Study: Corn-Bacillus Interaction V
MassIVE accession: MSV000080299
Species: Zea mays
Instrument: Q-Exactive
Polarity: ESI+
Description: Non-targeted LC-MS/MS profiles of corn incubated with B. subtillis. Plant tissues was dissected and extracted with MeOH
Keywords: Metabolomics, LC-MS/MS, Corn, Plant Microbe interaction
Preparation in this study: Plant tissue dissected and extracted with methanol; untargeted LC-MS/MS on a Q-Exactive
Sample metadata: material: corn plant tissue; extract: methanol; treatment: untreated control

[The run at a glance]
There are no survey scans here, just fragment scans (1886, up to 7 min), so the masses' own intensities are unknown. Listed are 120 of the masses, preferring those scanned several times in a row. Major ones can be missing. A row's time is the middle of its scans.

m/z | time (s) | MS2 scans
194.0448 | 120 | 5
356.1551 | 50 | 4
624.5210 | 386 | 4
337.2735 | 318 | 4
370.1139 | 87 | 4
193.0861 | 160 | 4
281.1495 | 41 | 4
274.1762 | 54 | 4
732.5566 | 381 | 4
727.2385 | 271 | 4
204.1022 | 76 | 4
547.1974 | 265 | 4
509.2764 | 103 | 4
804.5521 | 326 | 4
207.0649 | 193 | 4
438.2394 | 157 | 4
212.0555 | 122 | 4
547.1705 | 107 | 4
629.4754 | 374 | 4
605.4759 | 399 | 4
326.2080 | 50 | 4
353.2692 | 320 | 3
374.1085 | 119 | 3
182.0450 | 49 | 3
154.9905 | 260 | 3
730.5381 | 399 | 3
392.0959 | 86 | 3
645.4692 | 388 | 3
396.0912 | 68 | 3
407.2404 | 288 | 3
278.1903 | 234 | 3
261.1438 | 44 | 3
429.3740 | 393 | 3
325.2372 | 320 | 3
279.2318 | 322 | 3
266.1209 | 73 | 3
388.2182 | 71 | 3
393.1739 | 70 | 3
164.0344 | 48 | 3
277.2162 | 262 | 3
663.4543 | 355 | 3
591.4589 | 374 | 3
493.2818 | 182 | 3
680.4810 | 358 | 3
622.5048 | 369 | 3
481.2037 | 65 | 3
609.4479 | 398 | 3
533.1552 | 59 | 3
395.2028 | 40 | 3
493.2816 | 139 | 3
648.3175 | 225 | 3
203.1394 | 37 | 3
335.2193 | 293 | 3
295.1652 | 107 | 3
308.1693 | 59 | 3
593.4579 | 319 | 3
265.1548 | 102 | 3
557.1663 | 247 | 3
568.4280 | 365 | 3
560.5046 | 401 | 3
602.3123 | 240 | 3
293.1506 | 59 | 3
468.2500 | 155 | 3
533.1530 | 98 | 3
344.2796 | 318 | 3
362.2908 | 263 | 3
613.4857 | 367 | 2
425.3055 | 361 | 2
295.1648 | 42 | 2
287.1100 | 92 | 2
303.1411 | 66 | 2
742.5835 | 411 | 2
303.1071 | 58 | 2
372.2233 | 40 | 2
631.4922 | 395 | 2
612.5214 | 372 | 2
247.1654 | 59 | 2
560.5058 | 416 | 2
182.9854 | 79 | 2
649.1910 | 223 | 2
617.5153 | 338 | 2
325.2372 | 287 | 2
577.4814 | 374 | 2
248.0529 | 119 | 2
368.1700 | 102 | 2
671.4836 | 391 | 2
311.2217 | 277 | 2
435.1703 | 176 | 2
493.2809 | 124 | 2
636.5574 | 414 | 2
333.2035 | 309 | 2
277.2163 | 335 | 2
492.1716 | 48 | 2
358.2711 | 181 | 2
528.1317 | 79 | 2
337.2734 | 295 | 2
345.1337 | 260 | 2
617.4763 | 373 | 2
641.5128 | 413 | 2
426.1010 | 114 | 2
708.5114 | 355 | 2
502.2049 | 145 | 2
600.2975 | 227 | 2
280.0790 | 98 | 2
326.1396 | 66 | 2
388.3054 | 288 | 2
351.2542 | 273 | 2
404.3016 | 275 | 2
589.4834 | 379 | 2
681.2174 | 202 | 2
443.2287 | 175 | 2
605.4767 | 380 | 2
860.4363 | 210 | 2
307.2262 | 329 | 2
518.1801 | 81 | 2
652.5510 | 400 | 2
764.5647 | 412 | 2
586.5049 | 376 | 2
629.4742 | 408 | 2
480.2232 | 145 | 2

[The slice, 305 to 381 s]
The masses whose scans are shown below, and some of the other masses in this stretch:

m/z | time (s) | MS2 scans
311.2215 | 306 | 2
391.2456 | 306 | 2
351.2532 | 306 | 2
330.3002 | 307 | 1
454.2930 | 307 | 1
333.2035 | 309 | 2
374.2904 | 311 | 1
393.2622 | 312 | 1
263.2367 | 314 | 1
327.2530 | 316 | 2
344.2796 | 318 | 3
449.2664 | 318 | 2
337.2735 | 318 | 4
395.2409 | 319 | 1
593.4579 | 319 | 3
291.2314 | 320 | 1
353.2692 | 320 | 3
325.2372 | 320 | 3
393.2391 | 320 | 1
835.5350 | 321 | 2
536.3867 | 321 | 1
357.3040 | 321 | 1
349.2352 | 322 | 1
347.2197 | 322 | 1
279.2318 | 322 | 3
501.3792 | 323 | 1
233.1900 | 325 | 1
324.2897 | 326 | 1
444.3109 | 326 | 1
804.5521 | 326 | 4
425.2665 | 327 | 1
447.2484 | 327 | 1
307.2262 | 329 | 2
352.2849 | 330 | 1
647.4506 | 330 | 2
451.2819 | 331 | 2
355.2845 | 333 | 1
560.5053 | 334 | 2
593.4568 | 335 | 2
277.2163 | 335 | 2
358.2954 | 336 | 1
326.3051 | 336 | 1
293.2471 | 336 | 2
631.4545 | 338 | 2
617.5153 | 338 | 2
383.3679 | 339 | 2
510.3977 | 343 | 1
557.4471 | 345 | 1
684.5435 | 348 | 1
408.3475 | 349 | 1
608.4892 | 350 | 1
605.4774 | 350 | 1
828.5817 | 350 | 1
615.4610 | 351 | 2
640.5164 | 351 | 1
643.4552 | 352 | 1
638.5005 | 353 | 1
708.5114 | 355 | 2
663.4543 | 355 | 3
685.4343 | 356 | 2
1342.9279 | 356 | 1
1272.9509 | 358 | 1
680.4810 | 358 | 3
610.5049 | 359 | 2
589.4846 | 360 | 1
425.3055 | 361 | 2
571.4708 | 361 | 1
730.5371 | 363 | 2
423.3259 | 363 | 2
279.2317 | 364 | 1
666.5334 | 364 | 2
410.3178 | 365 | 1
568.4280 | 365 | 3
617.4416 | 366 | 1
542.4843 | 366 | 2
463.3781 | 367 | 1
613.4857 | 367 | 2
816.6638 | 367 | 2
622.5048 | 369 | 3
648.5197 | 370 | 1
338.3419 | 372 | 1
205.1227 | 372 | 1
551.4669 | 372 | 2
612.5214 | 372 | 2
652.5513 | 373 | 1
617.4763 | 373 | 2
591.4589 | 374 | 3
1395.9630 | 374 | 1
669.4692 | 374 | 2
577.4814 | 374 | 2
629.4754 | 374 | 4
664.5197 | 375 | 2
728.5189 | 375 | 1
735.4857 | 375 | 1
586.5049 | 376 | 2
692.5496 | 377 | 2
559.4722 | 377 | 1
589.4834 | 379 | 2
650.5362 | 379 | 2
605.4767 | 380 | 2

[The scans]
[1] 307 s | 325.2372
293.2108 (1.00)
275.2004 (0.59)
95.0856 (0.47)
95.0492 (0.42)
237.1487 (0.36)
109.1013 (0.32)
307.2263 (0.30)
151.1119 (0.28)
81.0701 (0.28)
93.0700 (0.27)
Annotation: Likely formula C19H32O4 ([M+H]+, ion C19H33O4+). (p = 0.94). Class: Fatty Acyls.
Peak assignments:
m/z 307.2263 C19H31O3+
m/z 293.2108 C18H29O3+
m/z 275.2004 C18H27O2+
m/z 237.1487 C14H21O3+
m/z 151.1119 C10H15O+
m/z 109.1013 C8H13+
m/z 95.0856 C7H11+
m/z 95.0492 C6H7O+
m/z 93.0700 C7H9+
m/z 81.0701 C6H9+

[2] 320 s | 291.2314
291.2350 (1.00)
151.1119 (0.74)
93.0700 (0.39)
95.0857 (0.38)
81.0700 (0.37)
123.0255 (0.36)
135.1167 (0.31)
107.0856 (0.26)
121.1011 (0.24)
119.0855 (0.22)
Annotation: Formula candidates: C19H31O2+ 0.54. Under C19H31O2+: assigned ions: 151.1119 C10H15O+, 135.1167 C10H15+, 121.1011 C9H13+, 119.0855 C9H11+, 107.0856 C8H11+, 95.0857 C7H11+, 93.0700 C7H9+, 81.0700 C6H9+.

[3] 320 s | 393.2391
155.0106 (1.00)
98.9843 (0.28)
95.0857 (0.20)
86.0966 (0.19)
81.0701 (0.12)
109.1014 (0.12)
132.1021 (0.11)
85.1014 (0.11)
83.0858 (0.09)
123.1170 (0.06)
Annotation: Fragments with one fitting formula: 123.1170 C9H15+, 109.1014 C8H13+, 95.0857 C7H11+, 86.0966 C5H12N+, 85.1014 C6H13+, 83.0858 C6H11+, 81.0701 C6H9+. Possible markers: 86.0966 (leucine or isoleucine immonium).

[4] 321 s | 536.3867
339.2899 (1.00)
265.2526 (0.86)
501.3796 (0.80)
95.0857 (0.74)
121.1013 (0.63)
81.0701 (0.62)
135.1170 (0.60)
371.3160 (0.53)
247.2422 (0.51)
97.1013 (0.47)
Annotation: Fragments with one fitting formula: 135.1170 C10H15+, 121.1013 C9H13+, 97.1013 C7H13+, 95.0857 C7H11+, 81.0701 C6H9+.

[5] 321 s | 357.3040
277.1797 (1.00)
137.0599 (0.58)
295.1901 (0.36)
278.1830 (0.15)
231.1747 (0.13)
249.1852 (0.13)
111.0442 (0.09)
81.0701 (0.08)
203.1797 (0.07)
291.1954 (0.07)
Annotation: Fragments with one fitting formula: 81.0701 C6H9+.

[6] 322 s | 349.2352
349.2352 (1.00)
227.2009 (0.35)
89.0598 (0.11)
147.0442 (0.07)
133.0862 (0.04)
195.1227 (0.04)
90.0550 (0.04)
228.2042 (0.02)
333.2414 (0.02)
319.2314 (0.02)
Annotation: Tentative composition C19H34NaO4+. This scan alone may not settle the call. (p = 0.75).
Peak assignments:
m/z 349.2352 precursor
m/z 227.2009 C14H27O2+

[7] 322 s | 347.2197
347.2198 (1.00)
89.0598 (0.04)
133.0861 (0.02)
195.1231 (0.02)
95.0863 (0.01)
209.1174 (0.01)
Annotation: This mass peaks at the same time as that of scan 1, and the two masses fit one molecule, C19H32O4, as [M+H]+ there and [M+Na]+ here. So this ion is probably C19H32NaO4+.
Peak assignments:
m/z 347.2198 precursor
m/z 209.1174 C12H17O3+
m/z 95.0863 C7H11+
Ranked candidates for C19H32O4 [M+Na]+:
4-hydroxy-6-(14-hydroxytetradecyl)-pyran-2-one, O=c1cc(O)cc(CCCCCCCCCCCCCCO)o1 9%
TOFA, CCCCCCCCCCCCCCOc1ccc(C(=O)O)o1 4%
other 87%

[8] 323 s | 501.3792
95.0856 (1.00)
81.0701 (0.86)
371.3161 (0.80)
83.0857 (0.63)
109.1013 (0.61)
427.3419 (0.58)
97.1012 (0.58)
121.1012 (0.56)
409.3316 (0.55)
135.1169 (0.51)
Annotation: Formula candidates: C28H53O7+ 0.88; C29H49N4O3+ 0.10. The first would be C28H52O7 as [M+H]+. Under C28H53O7+: fragments: 427.3419 C25H47O5+, 409.3316 C25H45O4+, 371.3161 C22H43O4+, 135.1169 C10H15+, 121.1012 C9H13+, 109.1013 C8H13+, 97.1012 C7H13+, 95.0856 C7H11+, 83.0857 C6H11+, 81.0701 C6H9+.

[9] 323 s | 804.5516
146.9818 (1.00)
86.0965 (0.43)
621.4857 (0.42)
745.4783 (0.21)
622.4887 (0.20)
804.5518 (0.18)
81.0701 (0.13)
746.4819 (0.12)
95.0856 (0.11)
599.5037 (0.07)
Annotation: A weak lead: PC 36:4, C44H80NO8P, [M+Na]+. (p = 0.60).
Peak assignments:
m/z 804.5518 precursor
m/z 746.4819 C41H72NaO8P+•
m/z 745.4783 C41H71NaO8P+
m/z 146.9818 C2H5NaO4P+
m/z 95.0856 C7H11+
m/z 86.0965 C5H12N+
m/z 81.0701 C6H9+

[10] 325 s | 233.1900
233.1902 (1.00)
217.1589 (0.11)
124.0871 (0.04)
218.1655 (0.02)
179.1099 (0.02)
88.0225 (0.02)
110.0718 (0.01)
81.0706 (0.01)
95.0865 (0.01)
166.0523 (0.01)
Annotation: Tentative composition C16H25O+. (p = 0.52).
Peak assignments:
m/z 233.1902 precursor
m/z 218.1655 C15H22O+•
m/z 217.1589 C15H21O+
m/z 95.0865 C7H11+
m/z 81.0706 C6H9+
Ranked candidates for C16H24O [M+H]+:
1-(3,5-ditert-butylphenyl)ethanone, CC(=O)c1cc(C(C)(C)C)cc(C(C)(C)C)c1 16%
other 84%

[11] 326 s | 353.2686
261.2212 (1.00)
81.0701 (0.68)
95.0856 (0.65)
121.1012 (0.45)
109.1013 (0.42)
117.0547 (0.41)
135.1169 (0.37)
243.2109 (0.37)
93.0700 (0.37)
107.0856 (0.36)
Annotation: A weak lead: MG 18:3, C21H36O4, [M+H]+. (p = 0.56).
Peak assignments:
m/z 261.2212 C18H29O+
m/z 243.2109 C18H27+
m/z 135.1169 C10H15+
m/z 121.1012 C9H13+
m/z 117.0547 C5H9O3+
m/z 109.1013 C8H13+
m/z 107.0856 C8H11+
m/z 95.0856 C7H11+
m/z 93.0700 C7H9+
m/z 81.0701 C6H9+

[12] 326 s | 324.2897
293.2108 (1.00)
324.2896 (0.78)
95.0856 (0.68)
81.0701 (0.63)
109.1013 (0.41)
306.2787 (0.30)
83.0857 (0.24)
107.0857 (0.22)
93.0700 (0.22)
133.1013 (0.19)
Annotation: Ion formula C20H38NO2+; adduct and structure open. (p = 1.00).
Peak assignments:
m/z 324.2896 precursor
m/z 306.2787 C20H36NO+
m/z 133.1013 C10H13+
m/z 109.1013 C8H13+
m/z 107.0857 C8H11+
m/z 95.0856 C7H11+
m/z 93.0700 C7H9+
m/z 83.0857 C6H11+
m/z 81.0701 C6H9+

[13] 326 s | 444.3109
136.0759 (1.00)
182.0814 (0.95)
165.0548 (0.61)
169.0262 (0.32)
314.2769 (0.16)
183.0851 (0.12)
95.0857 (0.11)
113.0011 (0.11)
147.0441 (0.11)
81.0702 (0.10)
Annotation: A weak lead: FA 18:2 amide of tyrosine, C27H41NO4, [M+H]+. (p = 0.58).
Peak assignments:
m/z 182.0814 C9H12NO3+
m/z 165.0548 C9H9O3+
m/z 147.0441 C9H7O2+
m/z 136.0759 C8H10NO+
m/z 95.0857 C7H11+
m/z 81.0702 C6H9+

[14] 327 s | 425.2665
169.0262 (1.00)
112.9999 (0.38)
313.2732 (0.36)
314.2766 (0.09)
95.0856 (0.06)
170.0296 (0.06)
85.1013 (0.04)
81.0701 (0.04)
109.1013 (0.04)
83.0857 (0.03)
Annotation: Tentatively CCCCCCCCCCCCCCCC(=O)OCC(O)COP(=O)(O)OC or a related isomer (C20H41O7P, [M+H]+). (p = 0.62). Class: Glycerophospholipids.
Peak assignments:
m/z 313.2732 C19H37O3+
m/z 169.0262 C4H10O5P+
m/z 112.9999 CH6O4P+
m/z 95.0856 C7H11+
m/z 85.1013 C6H13+
m/z 81.0701 C6H9+

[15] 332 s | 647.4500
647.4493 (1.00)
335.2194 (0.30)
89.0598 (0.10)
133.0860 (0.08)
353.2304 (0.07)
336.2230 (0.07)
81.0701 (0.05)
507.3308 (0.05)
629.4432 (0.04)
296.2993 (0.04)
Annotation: Ion formula C36H64NaO8+; adduct and structure open. This scan alone may not settle the call. (p = 0.93).
Peak assignments:
m/z 647.4493 precursor
m/z 629.4432 C36H62NaO7+
m/z 353.2304 C18H34NaO5+
m/z 335.2194 C18H32NaO4+
m/z 81.0701 C6H9+

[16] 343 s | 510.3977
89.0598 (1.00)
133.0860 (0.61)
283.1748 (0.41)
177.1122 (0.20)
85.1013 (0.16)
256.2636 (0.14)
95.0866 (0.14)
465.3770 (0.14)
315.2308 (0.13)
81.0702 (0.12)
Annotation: Likely formula C26H52O8 ([M+NH4]+, ion C26H56NO8+). (p = 0.74).
Peak assignments:
m/z 465.3770 C25H53O7+
m/z 283.1748 C12H27O7+
m/z 256.2636 C16H34NO+
m/z 177.1122 C8H17O4+
m/z 133.0860 C6H13O3+
m/z 95.0866 C7H11+
m/z 89.0598 C4H9O2+
m/z 85.1013 C6H13+
m/z 81.0702 C6H9+
Ranked candidates for C26H52O8 [M+NH4]+:
CCCCCCCCCCCCCC(=O)OCCOCCOCCOCCOCCOCCO 28%
other 72%

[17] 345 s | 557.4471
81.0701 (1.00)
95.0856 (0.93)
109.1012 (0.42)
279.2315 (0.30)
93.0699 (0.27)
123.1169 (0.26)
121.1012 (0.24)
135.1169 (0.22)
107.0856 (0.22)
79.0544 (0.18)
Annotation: Fragments with one fitting formula: 135.1169 C10H15+, 123.1169 C9H15+, 121.1012 C9H13+, 109.1012 C8H13+, 107.0856 C8H11+, 95.0856 C7H11+, 93.0699 C7H9+, 81.0701 C6H9+, 79.0544 C6H7+.

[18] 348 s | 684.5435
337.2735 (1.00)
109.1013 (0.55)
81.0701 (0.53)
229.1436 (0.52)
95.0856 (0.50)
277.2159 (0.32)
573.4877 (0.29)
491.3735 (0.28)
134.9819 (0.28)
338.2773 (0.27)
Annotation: Fragments with one fitting formula: 109.1013 C8H13+, 95.0856 C7H11+, 81.0701 C6H9+.

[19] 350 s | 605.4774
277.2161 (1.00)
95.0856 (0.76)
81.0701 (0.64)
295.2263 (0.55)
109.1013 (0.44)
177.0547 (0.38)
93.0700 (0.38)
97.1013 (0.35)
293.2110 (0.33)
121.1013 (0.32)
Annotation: Likely formula C37H64O6 ([M+H]+, ion C37H65O6+). (p = 0.75).
Peak assignments:
m/z 295.2263 C18H31O3+
m/z 293.2110 C18H29O3+
m/z 277.2161 C18H29O2+
m/z 177.0547 C10H9O3+
m/z 121.1013 C9H13+
m/z 109.1013 C8H13+
m/z 97.1013 C7H13+
m/z 95.0856 C7H11+
m/z 93.0700 C7H9+
m/z 81.0701 C6H9+

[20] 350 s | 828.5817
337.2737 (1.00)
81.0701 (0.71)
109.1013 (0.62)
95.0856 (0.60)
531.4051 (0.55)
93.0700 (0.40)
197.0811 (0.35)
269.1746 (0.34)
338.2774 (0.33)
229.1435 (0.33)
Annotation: Fragments with one fitting formula: 109.1013 C8H13+, 95.0856 C7H11+, 93.0700 C7H9+, 81.0701 C6H9+.

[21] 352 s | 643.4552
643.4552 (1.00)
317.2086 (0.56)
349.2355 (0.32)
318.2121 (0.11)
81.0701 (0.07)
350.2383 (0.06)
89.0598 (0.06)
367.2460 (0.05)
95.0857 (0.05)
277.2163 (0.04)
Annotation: Fragments with one fitting formula: 95.0857 C7H11+, 89.0598 C4H9O2+, 81.0701 C6H9+.

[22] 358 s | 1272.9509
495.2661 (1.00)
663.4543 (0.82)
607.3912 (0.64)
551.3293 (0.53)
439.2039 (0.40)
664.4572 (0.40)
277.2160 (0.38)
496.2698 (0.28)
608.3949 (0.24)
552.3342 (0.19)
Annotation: Unassigned.

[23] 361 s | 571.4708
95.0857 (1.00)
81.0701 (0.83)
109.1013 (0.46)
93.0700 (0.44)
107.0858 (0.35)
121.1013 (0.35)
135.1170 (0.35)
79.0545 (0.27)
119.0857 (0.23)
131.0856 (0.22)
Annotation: Tentative composition C37H63O4+.
Peak assignments:
m/z 135.1170 C10H15+
m/z 131.0856 C10H11+
m/z 121.1013 C9H13+
m/z 119.0857 C9H11+
m/z 109.1013 C8H13+
m/z 107.0858 C8H11+
m/z 95.0857 C7H11+
m/z 93.0700 C7H9+
m/z 81.0701 C6H9+
m/z 79.0545 C6H7+

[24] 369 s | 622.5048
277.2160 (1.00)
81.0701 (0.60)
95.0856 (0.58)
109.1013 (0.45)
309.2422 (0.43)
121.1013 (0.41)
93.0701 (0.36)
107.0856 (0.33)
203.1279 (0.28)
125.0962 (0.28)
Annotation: Tentative composition C37H68NO6+. (p = 0.52).
Peak assignments:
m/z 309.2422 C19H33O3+
m/z 277.2160 C18H29O2+
m/z 203.1279 C10H19O4+
m/z 125.0962 C8H13O+
m/z 121.1013 C9H13+
m/z 109.1013 C8H13+
m/z 107.0856 C8H11+
m/z 95.0856 C7H11+
m/z 93.0701 C7H9+
m/z 81.0701 C6H9+

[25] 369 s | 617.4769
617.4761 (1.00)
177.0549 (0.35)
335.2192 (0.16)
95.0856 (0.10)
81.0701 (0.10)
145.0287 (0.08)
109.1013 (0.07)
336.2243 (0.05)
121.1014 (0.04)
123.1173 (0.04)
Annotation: Likely formula C36H66O6 ([M+Na]+, ion C36H66NaO6+). This scan alone may not settle the call. (p = 0.71).
Peak assignments:
m/z 617.4761 precursor
m/z 335.2192 C18H32NaO4+
m/z 177.0549 C10H9O3+
m/z 145.0287 C9H5O2+
m/z 123.1173 C9H15+
m/z 121.1014 C9H13+
m/z 109.1013 C8H13+
m/z 95.0856 C7H11+
m/z 81.0701 C6H9+

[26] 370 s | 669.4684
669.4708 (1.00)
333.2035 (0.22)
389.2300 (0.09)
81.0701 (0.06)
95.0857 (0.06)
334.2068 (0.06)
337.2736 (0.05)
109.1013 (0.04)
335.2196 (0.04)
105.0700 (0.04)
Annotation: Fragments with one fitting formula: 109.1013 C8H13+, 105.0700 C8H9+, 95.0857 C7H11+, 81.0701 C6H9+.

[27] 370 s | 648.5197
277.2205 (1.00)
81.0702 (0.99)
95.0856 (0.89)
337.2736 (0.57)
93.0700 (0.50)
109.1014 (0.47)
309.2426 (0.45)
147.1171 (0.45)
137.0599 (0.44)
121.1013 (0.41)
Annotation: Tentative composition C39H70NO6+. (p = 0.58).
Peak assignments:
m/z 337.2736 C21H37O3+
m/z 309.2426 C19H33O3+
m/z 147.1171 C11H15+
m/z 137.0599 C8H9O2+
m/z 121.1013 C9H13+
m/z 109.1014 C8H13+
m/z 95.0856 C7H11+
m/z 93.0700 C7H9+
m/z 81.0702 C6H9+

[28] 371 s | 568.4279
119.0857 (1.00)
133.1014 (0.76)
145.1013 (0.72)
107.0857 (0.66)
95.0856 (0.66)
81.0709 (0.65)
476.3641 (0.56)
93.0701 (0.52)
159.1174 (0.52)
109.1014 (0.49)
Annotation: Fragments with one fitting formula: 159.1174 C12H15+, 145.1013 C11H13+, 133.1014 C10H13+, 119.0857 C9H11+, 109.1014 C8H13+, 107.0857 C8H11+, 95.0856 C7H11+, 93.0701 C7H9+. Formula candidates: C36H59NO2P+ 0.10.

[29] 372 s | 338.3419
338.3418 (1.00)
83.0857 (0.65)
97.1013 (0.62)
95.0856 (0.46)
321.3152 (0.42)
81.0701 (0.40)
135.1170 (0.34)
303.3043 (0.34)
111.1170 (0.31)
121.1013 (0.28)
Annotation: Likely formula C22H43NO ([M+H]+, ion C22H44NO+). (p = 0.98). Class: Fatty Acyls.
Peak assignments:
m/z 338.3418 precursor
m/z 321.3152 C22H41O+
m/z 303.3043 C22H39+
m/z 135.1170 C10H15+
m/z 121.1013 C9H13+
m/z 111.1170 C8H15+
m/z 97.1013 C7H13+
m/z 95.0856 C7H11+
m/z 83.0857 C6H11+
m/z 81.0701 C6H9+

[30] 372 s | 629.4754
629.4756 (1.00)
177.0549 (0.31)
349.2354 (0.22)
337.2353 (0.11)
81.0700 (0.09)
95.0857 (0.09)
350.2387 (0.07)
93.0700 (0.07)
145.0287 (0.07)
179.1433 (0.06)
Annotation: Tentative composition C37H66NaO6+. (p = 0.58).
Peak assignments:
m/z 629.4756 precursor
m/z 349.2354 C19H34NaO4+
m/z 337.2353 C18H34NaO4+
m/z 179.1433 C12H19O+
m/z 177.0549 C10H9O3+
m/z 145.0287 C9H5O2+
m/z 95.0857 C7H11+
m/z 93.0700 C7H9+
m/z 81.0700 C6H9+
Ranked candidates for C37H66O6 [M+Na]+:
Asiminenin A, CCCCCCCCCCC=CCCC(O)C1CCC(C(O)CCCCCCCCCCC(O)CC2=CC(C)OC2=O)O1 7%
Reticulatacin-10-one, CCCCCCCCCCCCC(O)C1CCC(C(O)CCCCCCC(=O)CCCCCCCC2=CC(C)OC2=O)O1 5%
gigantrionenin, CCCCCCCCCCCCC=CCCC(O)C(O)CCC(O)C1CCC(CCCCCCCC2=CC(C)OC2=O)O1 4%
Membranacin, CCCCCCCCCCC(O)C1CCC(C2CCC(C(O)CCCCCCCCCCCCC3=CC(C)OC3=O)O2)O1 4%
Coriadienin, CCCCCCCCCCCCC(O)C(O)CCC=CCCC=CCCC(O)CCCCCC(O)CC1=CC(C)OC1=O 3%
other 77%

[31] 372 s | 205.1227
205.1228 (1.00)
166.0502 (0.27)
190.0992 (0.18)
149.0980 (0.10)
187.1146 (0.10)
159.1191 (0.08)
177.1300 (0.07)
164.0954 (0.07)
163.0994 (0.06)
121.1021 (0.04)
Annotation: Ion formula C13H17O2+; adduct and structure open. This scan alone may not settle the call.

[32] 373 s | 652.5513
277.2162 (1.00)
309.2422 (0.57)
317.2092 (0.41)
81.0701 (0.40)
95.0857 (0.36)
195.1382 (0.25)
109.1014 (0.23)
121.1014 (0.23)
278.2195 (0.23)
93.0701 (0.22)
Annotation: Tentative composition C39H74NO6+. This spectrum alone may not be enough to confirm it. (p = 0.67).
Peak assignments:
m/z 309.2422 C19H33O3+
m/z 277.2162 C18H29O2+
m/z 195.1382 C12H19O2+
m/z 121.1014 C9H13+
m/z 109.1014 C8H13+
m/z 95.0857 C7H11+
m/z 93.0701 C7H9+
m/z 81.0701 C6H9+

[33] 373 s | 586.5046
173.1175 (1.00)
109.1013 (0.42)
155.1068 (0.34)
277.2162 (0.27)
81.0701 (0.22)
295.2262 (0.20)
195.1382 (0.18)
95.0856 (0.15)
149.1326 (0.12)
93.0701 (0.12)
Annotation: Tentative composition C34H68NO6+. (p = 0.59).
Peak assignments:
m/z 295.2262 C18H31O3+
m/z 277.2162 C18H29O2+
m/z 195.1382 C12H19O2+
m/z 173.1175 C9H17O3+
m/z 155.1068 C9H15O2+
m/z 149.1326 C11H17+
m/z 109.1013 C8H13+
m/z 95.0856 C7H11+
m/z 93.0701 C7H9+
m/z 81.0701 C6H9+

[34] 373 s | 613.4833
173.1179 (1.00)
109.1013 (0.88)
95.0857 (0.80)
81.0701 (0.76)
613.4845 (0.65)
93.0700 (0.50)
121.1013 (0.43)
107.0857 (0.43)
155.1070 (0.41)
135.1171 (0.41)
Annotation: Likely formula C39H64O5 ([M+H]+, ion C39H65O5+). (p = 0.72).
Peak assignments:
m/z 613.4845 precursor
m/z 173.1179 C9H17O3+
m/z 155.1070 C9H15O2+
m/z 135.1171 C10H15+
m/z 121.1013 C9H13+
m/z 109.1013 C8H13+
m/z 107.0857 C8H11+
m/z 95.0857 C7H11+
m/z 93.0700 C7H9+
m/z 81.0701 C6H9+

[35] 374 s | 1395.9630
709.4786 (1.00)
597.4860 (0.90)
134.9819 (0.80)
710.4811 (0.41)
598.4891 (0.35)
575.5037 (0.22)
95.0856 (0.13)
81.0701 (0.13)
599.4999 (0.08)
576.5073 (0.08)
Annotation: Ion formula C76H142NaO16P2+; adduct and structure open. This ion alone may not settle the call. Much of the strong signal is not assigned to this ion.

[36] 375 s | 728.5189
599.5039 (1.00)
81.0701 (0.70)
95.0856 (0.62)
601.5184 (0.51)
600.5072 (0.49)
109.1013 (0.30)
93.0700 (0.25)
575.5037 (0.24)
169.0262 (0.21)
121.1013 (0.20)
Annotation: Likely CCCCCC=CCC=CCCCCCCCC(=O)OCC(COP(=O)(O)OC)OC(=O)CCCCCCCC=CCC=CCCCCC or a close isomer (C40H71O8P, [M+NH4]+). (p = 0.71).
Peak assignments:
m/z 601.5184 C39H69O4+
m/z 599.5039 C39H67O4+
m/z 575.5037 C37H67O4+
m/z 169.0262 C4H10O5P+
m/z 121.1013 C9H13+
m/z 109.1013 C8H13+
m/z 95.0856 C7H11+
m/z 93.0700 C7H9+
m/z 81.0701 C6H9+

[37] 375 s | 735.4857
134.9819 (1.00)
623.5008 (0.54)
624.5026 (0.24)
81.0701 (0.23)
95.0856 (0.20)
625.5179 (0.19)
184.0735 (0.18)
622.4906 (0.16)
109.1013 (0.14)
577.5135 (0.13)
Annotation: Fragments with one fitting formula: 109.1013 C8H13+, 95.0856 C7H11+, 81.0701 C6H9+.

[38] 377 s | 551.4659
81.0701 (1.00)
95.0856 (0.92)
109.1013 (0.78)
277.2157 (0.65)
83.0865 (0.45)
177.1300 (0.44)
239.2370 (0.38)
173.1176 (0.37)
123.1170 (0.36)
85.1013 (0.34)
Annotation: Tentative composition C34H63O5+. (p = 0.68).
Peak assignments:
m/z 277.2157 C18H29O2+
m/z 239.2370 C16H31O+
m/z 173.1176 C9H17O3+
m/z 123.1170 C9H15+
m/z 109.1013 C8H13+
m/z 95.0856 C7H11+
m/z 85.1013 C6H13+
m/z 83.0865 C6H11+
m/z 81.0701 C6H9+

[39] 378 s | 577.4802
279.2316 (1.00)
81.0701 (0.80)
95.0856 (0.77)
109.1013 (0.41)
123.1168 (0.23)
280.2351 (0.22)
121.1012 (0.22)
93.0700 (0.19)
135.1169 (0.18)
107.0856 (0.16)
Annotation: Appears at about the same time as scan 25, and together they fit one molecule, C36H66O6, as [M+Na]+ there and [M+H-H2O]+ here. The ion is then C36H65O5+.
Peak assignments:
m/z 279.2316 C18H31O2+
m/z 135.1169 C10H15+
m/z 123.1168 C9H15+
m/z 121.1012 C9H13+
m/z 109.1013 C8H13+
m/z 107.0856 C8H11+
m/z 95.0856 C7H11+
m/z 93.0700 C7H9+
m/z 81.0701 C6H9+

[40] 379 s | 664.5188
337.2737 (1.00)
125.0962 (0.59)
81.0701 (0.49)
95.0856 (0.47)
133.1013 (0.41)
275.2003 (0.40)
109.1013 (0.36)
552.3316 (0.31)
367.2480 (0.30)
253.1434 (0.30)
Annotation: Tentative composition C39H70NO7+. (p = 0.51).
Peak assignments:
m/z 367.2480 C21H35O5+
m/z 337.2737 C21H37O3+
m/z 275.2003 C18H27O2+
m/z 253.1434 C14H21O4+
m/z 133.1013 C10H13+
m/z 125.0962 C8H13O+
m/z 109.1013 C8H13+
m/z 95.0856 C7H11+
m/z 81.0701 C6H9+

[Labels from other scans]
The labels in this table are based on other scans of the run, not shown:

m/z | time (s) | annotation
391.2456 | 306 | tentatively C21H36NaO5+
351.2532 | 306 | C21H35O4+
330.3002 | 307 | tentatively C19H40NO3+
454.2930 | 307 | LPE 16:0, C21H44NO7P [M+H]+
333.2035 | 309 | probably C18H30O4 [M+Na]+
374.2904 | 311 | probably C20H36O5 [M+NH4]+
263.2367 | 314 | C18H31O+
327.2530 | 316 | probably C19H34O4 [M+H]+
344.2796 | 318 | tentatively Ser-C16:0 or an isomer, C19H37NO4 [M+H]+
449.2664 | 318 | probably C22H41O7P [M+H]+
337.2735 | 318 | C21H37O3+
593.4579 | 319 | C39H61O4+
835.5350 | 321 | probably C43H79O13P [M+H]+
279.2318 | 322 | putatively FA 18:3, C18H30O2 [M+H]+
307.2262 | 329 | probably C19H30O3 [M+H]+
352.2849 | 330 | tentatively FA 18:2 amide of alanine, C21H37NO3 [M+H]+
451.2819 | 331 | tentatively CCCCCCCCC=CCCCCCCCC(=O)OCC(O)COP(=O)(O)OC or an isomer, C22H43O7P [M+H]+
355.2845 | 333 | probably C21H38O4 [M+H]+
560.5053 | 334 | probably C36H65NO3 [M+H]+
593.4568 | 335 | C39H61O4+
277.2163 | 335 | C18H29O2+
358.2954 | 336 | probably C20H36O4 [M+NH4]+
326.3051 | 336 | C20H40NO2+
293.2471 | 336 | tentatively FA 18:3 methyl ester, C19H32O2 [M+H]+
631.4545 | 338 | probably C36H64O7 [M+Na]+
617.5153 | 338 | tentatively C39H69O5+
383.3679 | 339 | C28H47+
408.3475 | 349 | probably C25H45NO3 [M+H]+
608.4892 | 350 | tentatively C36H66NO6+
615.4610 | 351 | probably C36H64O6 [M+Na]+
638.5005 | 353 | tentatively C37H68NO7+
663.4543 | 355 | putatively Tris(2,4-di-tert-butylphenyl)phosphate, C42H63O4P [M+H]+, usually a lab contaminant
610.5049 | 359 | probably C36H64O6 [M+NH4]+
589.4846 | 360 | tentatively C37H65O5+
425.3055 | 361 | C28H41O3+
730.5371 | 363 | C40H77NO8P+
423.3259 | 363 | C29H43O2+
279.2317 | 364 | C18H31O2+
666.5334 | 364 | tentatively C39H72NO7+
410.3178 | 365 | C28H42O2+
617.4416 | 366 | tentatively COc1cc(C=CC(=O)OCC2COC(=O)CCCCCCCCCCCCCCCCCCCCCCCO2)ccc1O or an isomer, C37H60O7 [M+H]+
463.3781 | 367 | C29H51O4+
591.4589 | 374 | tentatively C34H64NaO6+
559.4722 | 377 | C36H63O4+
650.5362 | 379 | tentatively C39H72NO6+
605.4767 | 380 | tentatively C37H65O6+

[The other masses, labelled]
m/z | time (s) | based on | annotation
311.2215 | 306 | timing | probably [M+H]+ of the molecule that gives 333.2035 (C18H30O4)
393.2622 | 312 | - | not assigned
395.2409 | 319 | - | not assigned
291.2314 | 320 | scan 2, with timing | probably [M+H-2H2O]+ of the molecule that gives 327.2530 (C19H34O4)
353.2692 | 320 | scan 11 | tentatively MG 18:3, C21H36O4 [M+H]+
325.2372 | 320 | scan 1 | probably C19H32O4 [M+H]+
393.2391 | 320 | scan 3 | not assigned
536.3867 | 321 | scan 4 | not assigned
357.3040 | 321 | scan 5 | not assigned
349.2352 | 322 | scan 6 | tentatively C19H34NaO4+
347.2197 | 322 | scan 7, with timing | probably [M+Na]+ of the molecule that gives 325.2372 (C19H32O4)
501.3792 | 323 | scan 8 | not assigned
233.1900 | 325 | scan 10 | tentatively C16H25O+
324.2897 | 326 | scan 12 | C20H38NO2+
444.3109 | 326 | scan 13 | tentatively FA 18:2 amide of tyrosine, C27H41NO4 [M+H]+
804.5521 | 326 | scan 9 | tentatively PC 36:4, C44H80NO8P [M+Na]+
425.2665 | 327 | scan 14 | tentatively CCCCCCCCCCCCCCCC(=O)OCC(O)COP(=O)(O)OC or an isomer, C20H41O7P [M+H]+
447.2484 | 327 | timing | probably [M+Na]+ of the molecule that gives 425.2665 (tentatively CCCCCCCCCCCCCCCC(=O)OCC(O)COP(=O)(O)OC or an isomer)
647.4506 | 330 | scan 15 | probably C36H64NaO8+
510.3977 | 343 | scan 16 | probably C26H52O8 [M+NH4]+
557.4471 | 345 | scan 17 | not assigned
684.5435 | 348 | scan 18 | not assigned
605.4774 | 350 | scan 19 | probably C37H64O6 [M+H]+
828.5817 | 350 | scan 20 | not assigned
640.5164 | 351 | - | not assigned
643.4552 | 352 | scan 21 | not assigned
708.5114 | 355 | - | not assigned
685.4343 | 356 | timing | probably [M+Na]+ of the molecule that gives 663.4543 (putatively Tris(2,4-di-tert-butylphenyl)phosphate), usually a lab contaminant
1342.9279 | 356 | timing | probably [2M+NH4]+ of the molecule that gives 663.4543 (putatively Tris(2,4-di-tert-butylphenyl)phosphate), usually a lab contaminant
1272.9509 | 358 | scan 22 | not assigned
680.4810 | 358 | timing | probably [M+NH4]+ of the molecule that gives 663.4543 (putatively Tris(2,4-di-tert-butylphenyl)phosphate), usually a lab contaminant
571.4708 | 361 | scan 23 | tentatively C37H63O4+
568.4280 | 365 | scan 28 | not assigned
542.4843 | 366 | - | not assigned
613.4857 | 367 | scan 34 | probably C39H64O5 [M+H]+
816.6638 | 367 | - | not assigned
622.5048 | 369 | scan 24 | tentatively C37H68NO6+
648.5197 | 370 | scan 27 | tentatively C39H70NO6+
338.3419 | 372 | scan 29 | probably C22H43NO [M+H]+
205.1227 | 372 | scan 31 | probably C13H17O2+
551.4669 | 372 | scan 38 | tentatively C34H63O5+
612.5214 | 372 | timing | probably [M+NH4]+ of the molecule that gives 617.4763 (C36H66O6)
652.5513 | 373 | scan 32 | tentatively C39H74NO6+
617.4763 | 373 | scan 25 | probably C36H66O6 [M+Na]+
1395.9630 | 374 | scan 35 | probably C76H142NaO16P2+ (the spectrum may be mixed)
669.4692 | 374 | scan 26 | not assigned
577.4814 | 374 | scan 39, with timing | probably [M+H-H2O]+ of the molecule that gives 617.4763 (C36H66O6)
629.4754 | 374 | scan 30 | tentatively C37H66NaO6+
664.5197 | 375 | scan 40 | tentatively C39H70NO7+
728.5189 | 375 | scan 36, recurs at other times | likely CCCCCC=CCC=CCCCCCCCC(=O)OCC(COP(=O)(O)OC)OC(=O)CCCCCCCC=CCC=CCCCCC or an isomer, C40H71O8P [M+NH4]+ (perhaps background, or a peak's tail)
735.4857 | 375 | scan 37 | not assigned
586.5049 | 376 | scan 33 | tentatively C34H68NO6+
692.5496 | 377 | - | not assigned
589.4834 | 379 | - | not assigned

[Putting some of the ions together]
- At 309 s, 2 masses probably come from one molecule, C18H30O4: 333.2035 [M+Na]+ and 311.2215 [M+H]+.
- At 316 s, 2 masses probably come from one molecule, C19H34O4: 327.2530 [M+H]+ and 291.2314 [M+H-2H2O]+.
- At 320 s, 2 masses probably come from one molecule, C19H32O4: 325.2372 [M+H]+ and 347.2197 [M+Na]+.
- At 327 s, 2 masses probably come from one molecule, tentatively CCCCCCCCCCCCCCCC(=O)OCC(O)COP(=O)(O)OC or an isomer (C20H41O7P): 425.2665 [M+H]+ and 447.2484 [M+Na]+.
- At 355 s, 4 masses probably come from one molecule, putatively Tris(2,4-di-tert-butylphenyl)phosphate (C42H63O4P), usually a lab contaminant: 663.4543 [M+H]+, 685.4343 [M+Na]+, 680.4810 [M+NH4]+ and 1342.9279 [2M+NH4]+.
- At 373 s, 3 masses probably come from one molecule, C36H66O6: 617.4763 [M+Na]+, 612.5214 [M+NH4]+ and 577.4814 [M+H-H2O]+.